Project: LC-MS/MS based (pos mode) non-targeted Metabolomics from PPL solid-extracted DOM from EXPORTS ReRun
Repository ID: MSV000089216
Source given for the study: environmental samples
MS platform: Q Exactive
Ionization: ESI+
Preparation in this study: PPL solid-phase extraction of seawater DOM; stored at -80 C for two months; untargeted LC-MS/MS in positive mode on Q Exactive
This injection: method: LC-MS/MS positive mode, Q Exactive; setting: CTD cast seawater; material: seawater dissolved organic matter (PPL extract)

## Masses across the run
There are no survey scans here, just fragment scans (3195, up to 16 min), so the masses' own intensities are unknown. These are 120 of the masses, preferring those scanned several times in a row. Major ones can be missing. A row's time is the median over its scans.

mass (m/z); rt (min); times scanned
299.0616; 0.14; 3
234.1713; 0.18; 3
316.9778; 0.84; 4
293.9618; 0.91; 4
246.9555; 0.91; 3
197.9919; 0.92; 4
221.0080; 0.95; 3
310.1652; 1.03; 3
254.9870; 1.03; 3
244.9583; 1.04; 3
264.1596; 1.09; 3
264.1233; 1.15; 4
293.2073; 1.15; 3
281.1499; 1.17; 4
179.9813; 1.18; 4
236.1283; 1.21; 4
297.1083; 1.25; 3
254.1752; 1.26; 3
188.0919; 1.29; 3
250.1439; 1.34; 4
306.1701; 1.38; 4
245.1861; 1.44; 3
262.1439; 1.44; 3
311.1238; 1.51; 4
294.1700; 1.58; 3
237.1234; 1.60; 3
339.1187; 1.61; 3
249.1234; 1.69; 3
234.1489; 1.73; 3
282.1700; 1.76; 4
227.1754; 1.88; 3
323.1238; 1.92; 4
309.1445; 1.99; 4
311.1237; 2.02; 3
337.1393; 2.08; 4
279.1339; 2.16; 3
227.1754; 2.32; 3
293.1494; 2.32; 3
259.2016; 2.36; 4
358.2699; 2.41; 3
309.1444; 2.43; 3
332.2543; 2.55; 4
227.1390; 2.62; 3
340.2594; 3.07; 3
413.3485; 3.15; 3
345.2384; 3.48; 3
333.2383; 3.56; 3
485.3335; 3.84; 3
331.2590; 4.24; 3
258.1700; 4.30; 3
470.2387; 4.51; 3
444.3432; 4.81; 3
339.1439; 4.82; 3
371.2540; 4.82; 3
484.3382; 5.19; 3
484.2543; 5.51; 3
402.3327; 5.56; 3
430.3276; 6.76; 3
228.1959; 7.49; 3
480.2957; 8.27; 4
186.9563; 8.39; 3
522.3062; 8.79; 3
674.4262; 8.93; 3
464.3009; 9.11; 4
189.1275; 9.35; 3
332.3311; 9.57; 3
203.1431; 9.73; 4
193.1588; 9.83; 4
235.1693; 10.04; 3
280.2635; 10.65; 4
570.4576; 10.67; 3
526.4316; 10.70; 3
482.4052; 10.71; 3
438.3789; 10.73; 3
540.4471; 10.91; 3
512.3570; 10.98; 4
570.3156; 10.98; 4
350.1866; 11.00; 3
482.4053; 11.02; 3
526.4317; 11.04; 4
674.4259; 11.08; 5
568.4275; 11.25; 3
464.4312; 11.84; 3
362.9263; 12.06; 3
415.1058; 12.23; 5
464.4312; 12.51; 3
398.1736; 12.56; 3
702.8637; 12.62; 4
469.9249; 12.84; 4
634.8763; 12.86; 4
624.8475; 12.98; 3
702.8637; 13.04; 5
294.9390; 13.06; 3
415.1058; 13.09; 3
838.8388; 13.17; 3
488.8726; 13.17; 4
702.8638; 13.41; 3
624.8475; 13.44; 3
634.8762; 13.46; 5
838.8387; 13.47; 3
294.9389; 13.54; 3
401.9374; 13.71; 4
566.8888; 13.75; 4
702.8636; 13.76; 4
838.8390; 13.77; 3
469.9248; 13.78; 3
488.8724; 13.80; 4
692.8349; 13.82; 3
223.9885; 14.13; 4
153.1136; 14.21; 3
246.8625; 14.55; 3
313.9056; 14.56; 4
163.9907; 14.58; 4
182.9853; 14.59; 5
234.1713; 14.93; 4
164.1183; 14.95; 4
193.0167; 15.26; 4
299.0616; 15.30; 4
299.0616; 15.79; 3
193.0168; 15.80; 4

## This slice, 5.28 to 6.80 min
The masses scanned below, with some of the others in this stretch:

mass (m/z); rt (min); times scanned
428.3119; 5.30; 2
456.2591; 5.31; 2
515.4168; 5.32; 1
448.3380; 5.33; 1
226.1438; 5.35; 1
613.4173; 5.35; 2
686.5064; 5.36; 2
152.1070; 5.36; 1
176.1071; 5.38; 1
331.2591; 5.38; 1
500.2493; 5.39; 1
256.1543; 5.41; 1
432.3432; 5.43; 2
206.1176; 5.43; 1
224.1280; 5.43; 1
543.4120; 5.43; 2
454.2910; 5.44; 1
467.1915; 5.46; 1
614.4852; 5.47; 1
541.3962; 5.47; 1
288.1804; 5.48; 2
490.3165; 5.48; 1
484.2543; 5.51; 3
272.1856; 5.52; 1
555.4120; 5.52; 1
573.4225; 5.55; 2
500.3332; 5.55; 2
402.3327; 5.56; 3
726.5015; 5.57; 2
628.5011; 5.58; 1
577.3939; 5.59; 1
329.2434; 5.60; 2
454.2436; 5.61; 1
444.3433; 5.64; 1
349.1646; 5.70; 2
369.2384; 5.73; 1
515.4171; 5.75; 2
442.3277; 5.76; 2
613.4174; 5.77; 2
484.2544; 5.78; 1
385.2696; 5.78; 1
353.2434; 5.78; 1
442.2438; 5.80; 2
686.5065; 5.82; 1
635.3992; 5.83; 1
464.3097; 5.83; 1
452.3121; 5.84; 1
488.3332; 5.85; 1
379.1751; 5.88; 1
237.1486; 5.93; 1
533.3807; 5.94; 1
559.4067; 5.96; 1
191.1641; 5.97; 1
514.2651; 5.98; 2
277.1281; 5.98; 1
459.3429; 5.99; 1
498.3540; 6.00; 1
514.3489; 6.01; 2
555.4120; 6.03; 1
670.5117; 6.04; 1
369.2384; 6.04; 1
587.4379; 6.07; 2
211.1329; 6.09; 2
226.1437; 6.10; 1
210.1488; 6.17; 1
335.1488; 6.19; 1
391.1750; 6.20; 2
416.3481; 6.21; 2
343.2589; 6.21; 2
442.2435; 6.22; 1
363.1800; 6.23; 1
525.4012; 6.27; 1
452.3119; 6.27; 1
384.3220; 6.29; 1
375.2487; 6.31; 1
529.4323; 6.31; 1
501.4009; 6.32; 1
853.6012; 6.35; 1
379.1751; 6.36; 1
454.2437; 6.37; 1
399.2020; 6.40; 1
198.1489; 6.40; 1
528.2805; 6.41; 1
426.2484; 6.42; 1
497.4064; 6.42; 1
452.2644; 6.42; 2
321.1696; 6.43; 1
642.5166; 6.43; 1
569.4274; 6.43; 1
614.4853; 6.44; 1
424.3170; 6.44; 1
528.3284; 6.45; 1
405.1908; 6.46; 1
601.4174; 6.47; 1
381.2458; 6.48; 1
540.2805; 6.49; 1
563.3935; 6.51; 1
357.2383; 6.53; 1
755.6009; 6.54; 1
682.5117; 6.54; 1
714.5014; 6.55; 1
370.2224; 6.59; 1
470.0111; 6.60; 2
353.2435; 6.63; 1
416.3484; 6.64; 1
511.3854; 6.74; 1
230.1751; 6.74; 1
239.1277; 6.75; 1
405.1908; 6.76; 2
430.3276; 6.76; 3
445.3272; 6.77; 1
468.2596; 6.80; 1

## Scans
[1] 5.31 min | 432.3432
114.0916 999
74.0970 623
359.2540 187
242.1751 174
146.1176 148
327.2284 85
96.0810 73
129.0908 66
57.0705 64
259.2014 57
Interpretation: Ranked ion formulas (unconfirmed): C22H46N3O5+ 0.54. Assuming C22H46N3O5+: fragment formulas: 359.2540 C18H35N2O5+, 259.2014 C13H27N2O3+, 242.1751 C13H24NO3+, 146.1176 C7H16NO2+, 129.0908 C7H13O2+, 114.0916 C6H12NO+, 96.0810 C6H10N+, 74.0970 C4H12N+, 57.0705 C4H9+. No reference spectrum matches.

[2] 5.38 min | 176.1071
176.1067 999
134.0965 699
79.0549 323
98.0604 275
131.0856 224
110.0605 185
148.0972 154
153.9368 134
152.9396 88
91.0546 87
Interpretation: Composition C11H14NO+; not identified further.
Peaks:
- 176.1067 = precursor
- 134.0965 = C9H12N+ (loss of C2H2O)
- 131.0856 = C10H11+ (loss of CH3NO)
- 110.0605 = C6H8NO+ (loss of C5H6)
- 98.0604 = C5H8NO+ (loss of C6H6)
- 91.0546 = C7H7+ (loss of C4H7NO)
- 79.0549 = C6H7+ (loss of C5H7NO)

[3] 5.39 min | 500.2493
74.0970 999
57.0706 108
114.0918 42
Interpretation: Fragments with one fitting formula: 74.0970 C4H12N+. Ranked ion formulas (unconfirmed): C24H38NO10+ 0.61. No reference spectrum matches.

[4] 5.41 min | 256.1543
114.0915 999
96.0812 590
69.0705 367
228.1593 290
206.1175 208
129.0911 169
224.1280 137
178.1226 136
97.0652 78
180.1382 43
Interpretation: Composition C13H22NO4+; not identified further. Class: Fatty Acyls.
Peaks:
- 228.1593 = C12H22NO3+ (loss of CO)
- 224.1280 = C12H18NO3+ (loss of CH4O)
- 206.1175 = C12H16NO2+
- 180.1382 = C11H18NO+ (loss of C2H4O3)
- 178.1226 = C11H16NO+ (loss of C2H6O3)
- 129.0911 = C7H13O2+
- 114.0915 = C6H12NO+
- 97.0652 = C6H9O+
- 96.0812 = C6H10N+
- 69.0705 = C5H9+

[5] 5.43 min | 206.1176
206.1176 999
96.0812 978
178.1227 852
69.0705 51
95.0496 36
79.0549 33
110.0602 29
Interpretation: Composition C12H16NO2+; not identified further.
Peaks:
- 206.1176 = precursor
- 178.1227 = C11H16NO+ (loss of CO)
- 96.0812 = C6H10N+
- 69.0705 = C5H9+

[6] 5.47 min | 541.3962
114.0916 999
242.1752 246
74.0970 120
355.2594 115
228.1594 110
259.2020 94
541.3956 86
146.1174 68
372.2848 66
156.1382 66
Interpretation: Ion C28H53N4O6+, likely [M+H]+ of C28H52N4O6; structure open. Class: Fatty Acyls.
Peaks:
- 541.3956 = precursor
- 355.2594 = C19H35N2O4+
- 259.2020 = C13H27N2O3+
- 242.1752 = C13H24NO3+
- 228.1594 = C12H22NO3+
- 156.1382 = C9H18NO+
- 146.1174 = C7H16NO2+
- 114.0916 = C6H12NO+
- 74.0970 = C4H12N+

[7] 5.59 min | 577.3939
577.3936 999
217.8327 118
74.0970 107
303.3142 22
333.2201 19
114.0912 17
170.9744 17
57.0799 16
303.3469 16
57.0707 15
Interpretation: Composition C29H54N4NaO6+; not identified further. Another ion of the same compound would help confirm this.

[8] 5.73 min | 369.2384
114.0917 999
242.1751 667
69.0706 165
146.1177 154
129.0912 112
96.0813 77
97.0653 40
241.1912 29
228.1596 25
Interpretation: Ion formula probably C19H33N2O5+.
Peaks:
- 242.1751 = C13H24NO3+
- 146.1177 = C7H16NO2+
- 129.0912 = C7H13O2+
- 114.0917 = C6H12NO+
- 97.0653 = C6H9O+
- 96.0813 = C6H10N+
- 69.0706 = C5H9+

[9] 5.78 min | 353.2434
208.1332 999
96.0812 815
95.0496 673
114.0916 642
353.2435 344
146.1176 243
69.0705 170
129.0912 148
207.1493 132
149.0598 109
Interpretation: Composition C19H33N2O4+; not identified further. Class: Fatty Acyls.
Peaks:
- 353.2435 = precursor
- 208.1332 = C12H18NO2+
- 207.1493 = C12H19N2O+
- 149.0598 = C9H9O2+
- 146.1176 = C7H16NO2+
- 129.0912 = C7H13O2+
- 114.0916 = C6H12NO+
- 96.0812 = C6H10N+
- 95.0496 = C6H7O+
- 69.0705 = C5H9+

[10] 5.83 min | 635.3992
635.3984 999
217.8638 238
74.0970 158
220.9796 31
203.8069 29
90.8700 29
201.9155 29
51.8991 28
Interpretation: Composition C31H56N4NaO8+; not identified further. Another ion of the same compound would help confirm this.

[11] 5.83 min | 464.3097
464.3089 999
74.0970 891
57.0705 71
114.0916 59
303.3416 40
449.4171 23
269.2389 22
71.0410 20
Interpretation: Ion C23H43N3NaO5+, likely [M+Na]+ of C23H43N3O5; structure open. Another ion of the same compound would help confirm this.
Peaks:
- 464.3089 = precursor
- 114.0916 = C6H12NO+
- 74.0970 = C4H12N+
- 57.0705 = C4H9+

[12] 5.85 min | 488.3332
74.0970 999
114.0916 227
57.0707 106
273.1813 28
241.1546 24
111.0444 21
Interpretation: Ion formula probably C24H46N3O7+. Another ion of the same compound would help confirm this.
Peaks:
- 114.0916 = C6H12NO+
- 74.0970 = C4H12N+
- 57.0707 = C4H9+

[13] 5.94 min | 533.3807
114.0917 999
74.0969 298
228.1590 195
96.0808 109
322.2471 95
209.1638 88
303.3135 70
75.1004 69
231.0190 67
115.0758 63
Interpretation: Fragments with one fitting formula: 115.0758 C6H11O2+, 114.0917 C6H12NO+, 96.0808 C6H10N+, 74.0969 C4H12N+. Formula: undetermined. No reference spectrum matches.

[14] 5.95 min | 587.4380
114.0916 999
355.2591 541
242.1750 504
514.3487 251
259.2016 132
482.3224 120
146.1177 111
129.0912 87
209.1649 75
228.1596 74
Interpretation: Ion C30H59N4O7+, likely [M+NH4]+ of C30H55N3O7; structure open.
Peaks:
- 514.3487 = C26H48N3O7+ (loss of C4H11N)
- 259.2016 = C13H27N2O3+
- 242.1750 = C13H24NO3+
- 228.1596 = C12H22NO3+
- 209.1649 = C12H21N2O+
- 146.1177 = C7H16NO2+
- 129.0912 = C7H13O2+
- 114.0916 = C6H12NO+

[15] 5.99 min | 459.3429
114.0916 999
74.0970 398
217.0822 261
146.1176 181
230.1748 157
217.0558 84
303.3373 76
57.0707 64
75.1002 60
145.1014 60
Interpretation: Composition C24H47N2O6+; not identified further.
Structure candidates for C12H23NO3 [2M+H]+, most likely first:
- 6-(hexanoylamino)hexanoic acid, CCCCCC(=O)NCCCCCC(=O)O 0.29
- methyl 6-(pentanoylamino)hexanoate, CCCCC(=O)NCCCCCC(=O)OC 0.08
- 6-(4-methylpentanoylamino)hexanoic acid, CC(C)CCC(=O)NCCCCCC(=O)O 0.06
- 6-(3-methylpentanoylamino)hexanoic acid, CCC(C)CC(=O)NCCCCCC(=O)O 0.05
- none of these 0.52
Peaks:
- 230.1748 = C12H24NO3+
- 217.0822 = C8H13N2O5+
- 146.1176 = C7H16NO2+
- 145.1014 = C11H13+
- 114.0916 = C6H12NO+
- 74.0970 = C4H12N+
- 57.0707 = C4H9+

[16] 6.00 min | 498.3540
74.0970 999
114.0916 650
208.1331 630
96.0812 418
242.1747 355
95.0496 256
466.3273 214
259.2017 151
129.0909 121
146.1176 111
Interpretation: Ion C26H48N3O6+, likely [M+H]+ of C26H47N3O6; structure open. Class: Fatty Acyls.
Peaks:
- 259.2017 = C13H27N2O3+
- 208.1331 = C12H18NO2+
- 146.1176 = C7H16NO2+
- 129.0909 = C7H13O2+
- 114.0916 = C6H12NO+
- 96.0812 = C6H10N+
- 95.0496 = C6H7O+
- 74.0970 = C4H12N+

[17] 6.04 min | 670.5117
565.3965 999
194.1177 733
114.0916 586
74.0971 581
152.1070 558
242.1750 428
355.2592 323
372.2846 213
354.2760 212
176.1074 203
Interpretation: Fragments with one fitting formula: 152.1070 C9H14NO+, 114.0916 C6H12NO+, 74.0971 C4H12N+. Formula: undetermined. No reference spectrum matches.

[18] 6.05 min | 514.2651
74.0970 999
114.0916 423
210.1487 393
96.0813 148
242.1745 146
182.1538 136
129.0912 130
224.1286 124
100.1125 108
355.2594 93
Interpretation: Ion formula probably C25H40NO10+. Another ion of the same compound would help confirm this.
Peaks:
- 224.1286 = C12H18NO3+
- 210.1487 = C12H20NO2+
- 182.1538 = C11H20NO+
- 129.0912 = C7H13O2+
- 114.0916 = C6H12NO+
- 100.1125 = C6H14N+
- 96.0813 = C6H10N+
- 74.0970 = C4H12N+

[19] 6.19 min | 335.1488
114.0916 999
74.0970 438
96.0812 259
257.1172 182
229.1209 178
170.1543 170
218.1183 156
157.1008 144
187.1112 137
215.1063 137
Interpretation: Ion formula probably C18H23O6+. The call may need more than this one scan. Some main peaks are unassigned, so the spectrum may be mixed.

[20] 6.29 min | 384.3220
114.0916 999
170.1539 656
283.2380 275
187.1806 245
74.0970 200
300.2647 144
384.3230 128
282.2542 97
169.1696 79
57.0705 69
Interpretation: Ion C21H42N3O3+, likely [M+H]+ of C21H41N3O3; structure open. Class: Fatty Acyls.
Peaks:
- 384.3230 = precursor
- 300.2647 = C16H34N3O2+ (loss of C5H8O)
- 283.2380 = C16H31N2O2+
- 282.2542 = C16H32N3O+
- 187.1806 = C10H23N2O+
- 170.1539 = C10H20NO+
- 169.1696 = C10H21N2+
- 114.0916 = C6H12NO+
- 74.0970 = C4H12N+
- 57.0705 = C4H9+

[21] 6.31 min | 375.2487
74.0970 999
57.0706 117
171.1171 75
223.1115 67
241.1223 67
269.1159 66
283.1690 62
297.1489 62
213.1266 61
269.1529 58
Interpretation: Fragments with one fitting formula: 171.1171 C13H15+, 74.0970 C4H12N+. Ranked ion formulas (unconfirmed): C18H35N2O6+ 0.11. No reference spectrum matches.

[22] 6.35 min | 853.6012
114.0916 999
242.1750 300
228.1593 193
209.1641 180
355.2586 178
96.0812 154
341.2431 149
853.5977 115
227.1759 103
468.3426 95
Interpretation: Fragments with one fitting formula: 114.0916 C6H12NO+, 96.0812 C6H10N+. Formula: undetermined. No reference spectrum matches.

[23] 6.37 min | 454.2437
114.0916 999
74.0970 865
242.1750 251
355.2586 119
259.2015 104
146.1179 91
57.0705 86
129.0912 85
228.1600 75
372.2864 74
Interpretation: Fragments with one fitting formula: 146.1179 C7H16NO2+, 129.0912 C7H13O2+, 114.0916 C6H12NO+, 74.0970 C4H12N+. Formula: undetermined. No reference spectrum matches.

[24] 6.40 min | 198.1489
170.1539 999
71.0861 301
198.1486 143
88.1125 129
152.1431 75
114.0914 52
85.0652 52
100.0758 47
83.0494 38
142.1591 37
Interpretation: Tentatively 6-oxo-6-(pentylamino)hexanoic acid, CCCCCNC(=O)CCCCC(=O)O or a related isomer (C11H21NO3, [M+H-H2O]+).
Structure candidates for C11H21NO3 [M+H-H2O]+, most likely first:
- 6-oxo-6-(pentylamino)hexanoic acid, CCCCCNC(=O)CCCCC(=O)O 0.12
- 6-(2-methylbutylamino)-6-oxohexanoic acid, CCC(C)CNC(=O)CCCCC(=O)O 0.12
- 6-(3-methylbutylamino)-6-oxohexanoic acid, CC(C)CCNC(=O)CCCCC(=O)O 0.05
- none of these 0.71
Peaks:
- 198.1486 = precursor
- 170.1539 = C10H20NO+ (loss of CO)
- 152.1431 = C10H18N+ (loss of CH2O2)
- 114.0914 = C6H12NO+ (loss of C5H8O)
- 100.0758 = C5H10NO+ (loss of C6H10O)
- 88.1125 = C5H14N+
- 85.0652 = C5H9O+
- 71.0861 = C5H11+

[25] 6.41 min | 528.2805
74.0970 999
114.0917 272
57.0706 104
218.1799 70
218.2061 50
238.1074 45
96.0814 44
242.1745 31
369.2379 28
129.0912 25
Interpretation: Level 4: C25H36F3N5O4 | [M+H]+.
Peaks:
- 238.1074 = C12H16NO4+
- 114.0917 = C6H12NO+
- 96.0814 = C6H10N+
- 74.0970 = C4H12N+
- 57.0706 = C4H9+

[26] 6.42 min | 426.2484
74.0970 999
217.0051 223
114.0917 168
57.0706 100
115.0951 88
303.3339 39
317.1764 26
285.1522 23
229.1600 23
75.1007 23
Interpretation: Ion formula probably C22H36NO7+. A better scan would help confirm this.
Peaks:
- 114.0917 = C6H12NO+
- 74.0970 = C4H12N+
- 57.0706 = C4H9+

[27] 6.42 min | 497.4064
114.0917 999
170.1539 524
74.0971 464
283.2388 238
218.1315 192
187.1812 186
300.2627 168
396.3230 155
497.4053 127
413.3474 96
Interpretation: Ion C27H53N4O4+, likely [M+H]+ of C27H52N4O4; structure open. Class: Fatty Acyls.
Peaks:
- 497.4053 = precursor
- 396.3230 = C22H42N3O3+
- 283.2388 = C16H31N2O2+
- 218.1315 = C14H18O2+•
- 187.1812 = C10H23N2O+
- 170.1539 = C10H20NO+
- 114.0917 = C6H12NO+
- 74.0971 = C4H12N+

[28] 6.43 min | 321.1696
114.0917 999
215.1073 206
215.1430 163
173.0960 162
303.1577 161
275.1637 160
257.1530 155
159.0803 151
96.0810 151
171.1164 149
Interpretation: Ion C18H25O5+, likely [M+H]+ of C18H24O5; structure open.
Structure candidates for C18H24O5 [M+H]+, most likely first:
- CC(=O)OC1C=C(C)CCC2OC2(C)CC2OC(=O)C3(CC3)C12 0.20
- COC(=O)C(=O)OC1(C)CCC(C(C)C)=CC2=C(C)C(=O)CC21 0.03
- none of these 0.77
Peaks:
- 215.1430 = C15H19O+
- 215.1073 = C14H15O2+
- 173.0960 = C12H13O+
- 171.1164 = C13H15+
- 159.0803 = C11H11O+

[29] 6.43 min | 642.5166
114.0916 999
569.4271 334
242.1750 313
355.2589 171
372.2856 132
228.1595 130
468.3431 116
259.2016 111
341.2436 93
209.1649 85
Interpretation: Fragments with one fitting formula: 114.0916 C6H12NO+. Formula: undetermined. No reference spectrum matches.

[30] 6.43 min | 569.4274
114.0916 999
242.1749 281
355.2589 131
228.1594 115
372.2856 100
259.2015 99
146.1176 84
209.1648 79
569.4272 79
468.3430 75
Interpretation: Ion C30H57N4O6+, likely [M+H]+ of C30H56N4O6; structure open. Class: Fatty Acyls.
Structure candidates for C30H56N4O6 [M+H]+, most likely first:
- CCCCC(=O)NCCCCCC(=O)NCCCCCC(=O)NCCCCCC(=O)NCCCCCC(=O)OC (in silico) 0.14
- none of these 0.86
Peaks:
- 569.4272 = precursor
- 259.2015 = C13H27N2O3+
- 242.1749 = C13H24NO3+
- 228.1594 = C12H22NO3+
- 209.1648 = C12H21N2O+
- 146.1176 = C7H16NO2+
- 114.0916 = C6H12NO+

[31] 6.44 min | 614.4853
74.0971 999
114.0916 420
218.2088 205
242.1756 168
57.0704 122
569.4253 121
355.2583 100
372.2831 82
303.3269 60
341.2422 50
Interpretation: Fragments with one fitting formula: 114.0916 C6H12NO+, 74.0971 C4H12N+, 57.0704 C4H9+. Formula: undetermined. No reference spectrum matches.

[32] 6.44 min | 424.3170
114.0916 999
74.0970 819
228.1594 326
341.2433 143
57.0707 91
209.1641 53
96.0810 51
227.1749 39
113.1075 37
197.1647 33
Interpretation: Fragments with one fitting formula: 114.0916 C6H12NO+, 96.0810 C6H10N+, 74.0970 C4H12N+. Formula: undetermined. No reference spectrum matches.

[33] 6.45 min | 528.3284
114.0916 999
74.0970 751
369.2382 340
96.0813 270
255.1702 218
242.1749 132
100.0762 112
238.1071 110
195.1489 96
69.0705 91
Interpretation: Ion formula probably C26H46N3O8+.
Peaks:
- 255.1702 = C13H23N2O3+
- 242.1749 = C13H24NO3+
- 238.1071 = C12H16NO4+
- 195.1489 = C11H19N2O+
- 114.0916 = C6H12NO+
- 100.0762 = C5H10NO+
- 96.0813 = C6H10N+
- 74.0970 = C4H12N+
- 69.0705 = C5H9+

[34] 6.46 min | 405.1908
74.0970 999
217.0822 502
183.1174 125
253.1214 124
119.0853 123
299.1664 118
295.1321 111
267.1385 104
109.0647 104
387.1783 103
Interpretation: Ion C22H29O7+, likely [M+H]+ of C22H28O7; structure open. Some main peaks are unassigned, so the spectrum may be mixed.

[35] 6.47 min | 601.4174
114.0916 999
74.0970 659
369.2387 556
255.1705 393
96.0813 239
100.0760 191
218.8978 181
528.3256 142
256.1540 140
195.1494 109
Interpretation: Fragments with one fitting formula: 114.0916 C6H12NO+, 100.0760 C5H10NO+, 96.0813 C6H10N+, 74.0970 C4H12N+. Formula: undetermined. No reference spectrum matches.

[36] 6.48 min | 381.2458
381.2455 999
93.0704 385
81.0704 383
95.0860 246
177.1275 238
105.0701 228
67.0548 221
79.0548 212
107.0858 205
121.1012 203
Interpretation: Fragments with one fitting formula: 121.1012 C9H13+, 107.0858 C8H11+, 105.0701 C8H9+, 95.0860 C7H11+, 93.0704 C7H9+, 81.0704 C6H9+, 79.0548 C6H7+, 67.0548 C5H7+. Formula: undetermined. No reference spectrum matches.

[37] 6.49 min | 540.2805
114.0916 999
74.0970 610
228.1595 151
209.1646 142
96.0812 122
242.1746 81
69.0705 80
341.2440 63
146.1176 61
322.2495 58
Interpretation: Fragments with one fitting formula: 146.1176 C7H16NO2+, 114.0916 C6H12NO+, 96.0812 C6H10N+, 74.0970 C4H12N+, 69.0705 C5H9+. Formula: undetermined. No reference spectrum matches.

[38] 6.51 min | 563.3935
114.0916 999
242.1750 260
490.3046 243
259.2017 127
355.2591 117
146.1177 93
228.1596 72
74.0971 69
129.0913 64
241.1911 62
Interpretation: Fragments with one fitting formula: 146.1177 C7H16NO2+, 129.0913 C7H13O2+, 114.0916 C6H12NO+, 74.0971 C4H12N+. Formula: undetermined. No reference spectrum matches.

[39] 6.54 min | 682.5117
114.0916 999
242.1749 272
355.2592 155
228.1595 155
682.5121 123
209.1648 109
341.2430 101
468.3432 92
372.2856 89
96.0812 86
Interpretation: Ion C36H68N5O7+, likely [M+H]+ of C36H67N5O7; structure open. Class: Fatty Acyls.
Peaks:
- 682.5121 = precursor
- 468.3432 = C25H46N3O5+
- 341.2430 = C16H31N5O3+•
- 242.1749 = C13H24NO3+
- 228.1595 = C12H22NO3+
- 209.1648 = C12H21N2O+
- 114.0916 = C6H12NO+
- 96.0812 = C6H10N+

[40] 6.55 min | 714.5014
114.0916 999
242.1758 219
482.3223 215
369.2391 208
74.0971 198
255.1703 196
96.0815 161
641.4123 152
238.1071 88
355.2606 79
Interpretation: Ion formula probably C36H68N5O9+.
Peaks:
- 641.4123 = C32H57N4O9+ (loss of C4H11N)
- 369.2391 = C19H33N2O5+
- 355.2606 = C19H35N2O4+
- 255.1703 = C13H23N2O3+
- 242.1758 = C13H24NO3+
- 114.0916 = C6H12NO+
- 96.0815 = C6H10N+
- 74.0971 = C4H12N+

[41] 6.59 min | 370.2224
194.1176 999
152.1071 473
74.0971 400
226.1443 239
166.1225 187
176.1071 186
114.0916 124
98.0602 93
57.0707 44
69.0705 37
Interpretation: Composition C19H32NO6+; not identified further.
Peaks:
- 226.1443 = C12H20NO3+
- 194.1176 = C11H16NO2+
- 176.1071 = C11H14NO+
- 166.1225 = C10H16NO+
- 152.1071 = C9H14NO+
- 114.0916 = C6H12NO+
- 98.0602 = C5H8NO+
- 74.0971 = C4H12N+
- 57.0707 = C4H9+

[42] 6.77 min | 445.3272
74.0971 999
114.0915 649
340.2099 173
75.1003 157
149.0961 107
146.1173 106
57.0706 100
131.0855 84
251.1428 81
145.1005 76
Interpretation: Fragments with one fitting formula: 149.0961 C10H13O+, 131.0855 C10H11+, 114.0915 C6H12NO+, 74.0971 C4H12N+. Ranked ion formulas (unconfirmed): C23H45N2O6+ 0.33. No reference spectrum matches.

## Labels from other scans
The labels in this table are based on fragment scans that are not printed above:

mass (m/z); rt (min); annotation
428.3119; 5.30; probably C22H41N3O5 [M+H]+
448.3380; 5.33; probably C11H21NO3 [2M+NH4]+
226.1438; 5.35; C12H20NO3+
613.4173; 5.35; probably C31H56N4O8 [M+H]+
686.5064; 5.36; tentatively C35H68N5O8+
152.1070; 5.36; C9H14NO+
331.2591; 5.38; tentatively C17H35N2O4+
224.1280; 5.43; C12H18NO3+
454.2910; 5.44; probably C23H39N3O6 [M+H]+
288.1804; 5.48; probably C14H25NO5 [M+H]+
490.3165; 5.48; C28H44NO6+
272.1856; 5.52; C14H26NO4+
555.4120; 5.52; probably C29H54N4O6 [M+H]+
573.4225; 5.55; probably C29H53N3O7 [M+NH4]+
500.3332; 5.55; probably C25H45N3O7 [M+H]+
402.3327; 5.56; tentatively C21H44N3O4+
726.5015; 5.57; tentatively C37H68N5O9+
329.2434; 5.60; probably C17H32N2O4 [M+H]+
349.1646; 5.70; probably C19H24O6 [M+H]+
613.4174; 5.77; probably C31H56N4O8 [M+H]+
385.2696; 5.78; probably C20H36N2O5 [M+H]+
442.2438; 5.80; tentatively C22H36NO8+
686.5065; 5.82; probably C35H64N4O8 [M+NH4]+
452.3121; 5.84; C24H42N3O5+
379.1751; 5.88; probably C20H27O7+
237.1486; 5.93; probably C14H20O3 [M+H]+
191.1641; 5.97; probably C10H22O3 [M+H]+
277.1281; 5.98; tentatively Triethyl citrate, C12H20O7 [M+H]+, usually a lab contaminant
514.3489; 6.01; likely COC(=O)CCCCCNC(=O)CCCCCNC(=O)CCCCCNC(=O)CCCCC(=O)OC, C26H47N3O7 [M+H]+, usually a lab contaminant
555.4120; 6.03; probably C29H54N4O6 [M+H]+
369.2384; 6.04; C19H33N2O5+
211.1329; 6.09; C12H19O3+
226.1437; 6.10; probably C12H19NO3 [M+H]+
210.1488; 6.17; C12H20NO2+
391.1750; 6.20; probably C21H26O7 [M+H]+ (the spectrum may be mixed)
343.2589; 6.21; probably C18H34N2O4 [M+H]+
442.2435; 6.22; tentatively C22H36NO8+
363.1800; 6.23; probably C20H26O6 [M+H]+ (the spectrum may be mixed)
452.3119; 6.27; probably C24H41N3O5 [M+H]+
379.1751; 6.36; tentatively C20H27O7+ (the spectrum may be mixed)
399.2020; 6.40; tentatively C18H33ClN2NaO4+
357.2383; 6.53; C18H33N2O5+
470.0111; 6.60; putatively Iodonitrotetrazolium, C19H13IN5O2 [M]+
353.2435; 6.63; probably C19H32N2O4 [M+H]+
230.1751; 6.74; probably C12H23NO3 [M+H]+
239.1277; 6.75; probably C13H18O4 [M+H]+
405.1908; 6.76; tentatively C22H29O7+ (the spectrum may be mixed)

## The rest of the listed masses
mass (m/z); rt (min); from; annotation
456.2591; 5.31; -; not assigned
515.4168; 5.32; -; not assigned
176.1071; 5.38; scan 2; C11H14NO+
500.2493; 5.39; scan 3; not assigned
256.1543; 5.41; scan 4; C13H22NO4+
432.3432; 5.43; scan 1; not assigned
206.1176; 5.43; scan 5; C12H16NO2+
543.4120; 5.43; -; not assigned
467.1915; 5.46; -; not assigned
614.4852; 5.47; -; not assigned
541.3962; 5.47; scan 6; probably C28H52N4O6 [M+H]+
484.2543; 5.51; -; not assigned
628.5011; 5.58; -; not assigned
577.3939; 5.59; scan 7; probably C29H54N4NaO6+
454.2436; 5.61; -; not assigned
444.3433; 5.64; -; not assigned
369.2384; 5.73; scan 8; tentatively C19H33N2O5+
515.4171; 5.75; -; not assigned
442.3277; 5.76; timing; probably [M+H]+ of the molecule that gives 464.3097 (C23H43N3O5)
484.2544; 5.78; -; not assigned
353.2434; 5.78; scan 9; C19H33N2O4+
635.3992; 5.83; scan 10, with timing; probably [M+Na]+ of the molecule that gives 613.4174 (C31H56N4O8)
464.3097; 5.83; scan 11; probably C23H43N3O5 [M+Na]+
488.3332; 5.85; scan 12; tentatively C24H46N3O7+
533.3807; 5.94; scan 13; not assigned
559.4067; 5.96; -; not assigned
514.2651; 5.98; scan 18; tentatively C25H40NO10+
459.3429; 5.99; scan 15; C24H47N2O6+
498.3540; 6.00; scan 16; probably C26H47N3O6 [M+H]+
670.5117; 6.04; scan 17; not assigned
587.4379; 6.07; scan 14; probably C30H55N3O7 [M+NH4]+
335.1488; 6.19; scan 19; tentatively C18H23O6+ (the spectrum may be mixed)
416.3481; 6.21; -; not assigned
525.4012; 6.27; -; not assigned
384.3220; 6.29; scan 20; probably C21H41N3O3 [M+H]+
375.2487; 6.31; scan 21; not assigned
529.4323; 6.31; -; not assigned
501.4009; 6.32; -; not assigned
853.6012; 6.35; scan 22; not assigned
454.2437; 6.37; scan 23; not assigned
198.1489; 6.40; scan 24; tentatively 6-oxo-6-(pentylamino)hexanoic acid or an isomer, C11H21NO3 [M+H-H2O]+
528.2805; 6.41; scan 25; probably C25H36F3N5O4 [M+H]+
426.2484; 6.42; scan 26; tentatively C22H36NO7+
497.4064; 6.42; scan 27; probably C27H52N4O4 [M+H]+
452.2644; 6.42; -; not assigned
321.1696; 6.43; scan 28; probably C18H24O5 [M+H]+
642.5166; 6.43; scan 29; not assigned
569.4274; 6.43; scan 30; probably C30H56N4O6 [M+H]+
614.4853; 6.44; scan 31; not assigned
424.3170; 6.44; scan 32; not assigned
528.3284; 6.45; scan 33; tentatively C26H46N3O8+
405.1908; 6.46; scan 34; probably C22H28O7 [M+H]+ (the spectrum may be mixed)
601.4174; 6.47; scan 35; not assigned
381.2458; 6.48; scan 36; not assigned
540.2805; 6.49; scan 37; not assigned
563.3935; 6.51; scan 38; not assigned
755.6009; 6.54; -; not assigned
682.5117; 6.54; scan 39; probably C36H67N5O7 [M+H]+
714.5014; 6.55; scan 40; tentatively C36H68N5O9+
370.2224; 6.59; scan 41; C19H32NO6+
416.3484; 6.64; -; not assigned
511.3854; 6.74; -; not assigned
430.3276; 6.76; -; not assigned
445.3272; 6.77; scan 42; not assigned
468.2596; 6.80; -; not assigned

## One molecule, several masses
- At 5.77 min, 2 masses probably come from one molecule, C31H56N4O8: 613.4174 [M+H]+ and 635.3992 [M+Na]+.
- At 5.83 min, 2 masses probably come from one molecule, C23H43N3O5: 464.3097 [M+Na]+ and 442.3277 [M+H]+.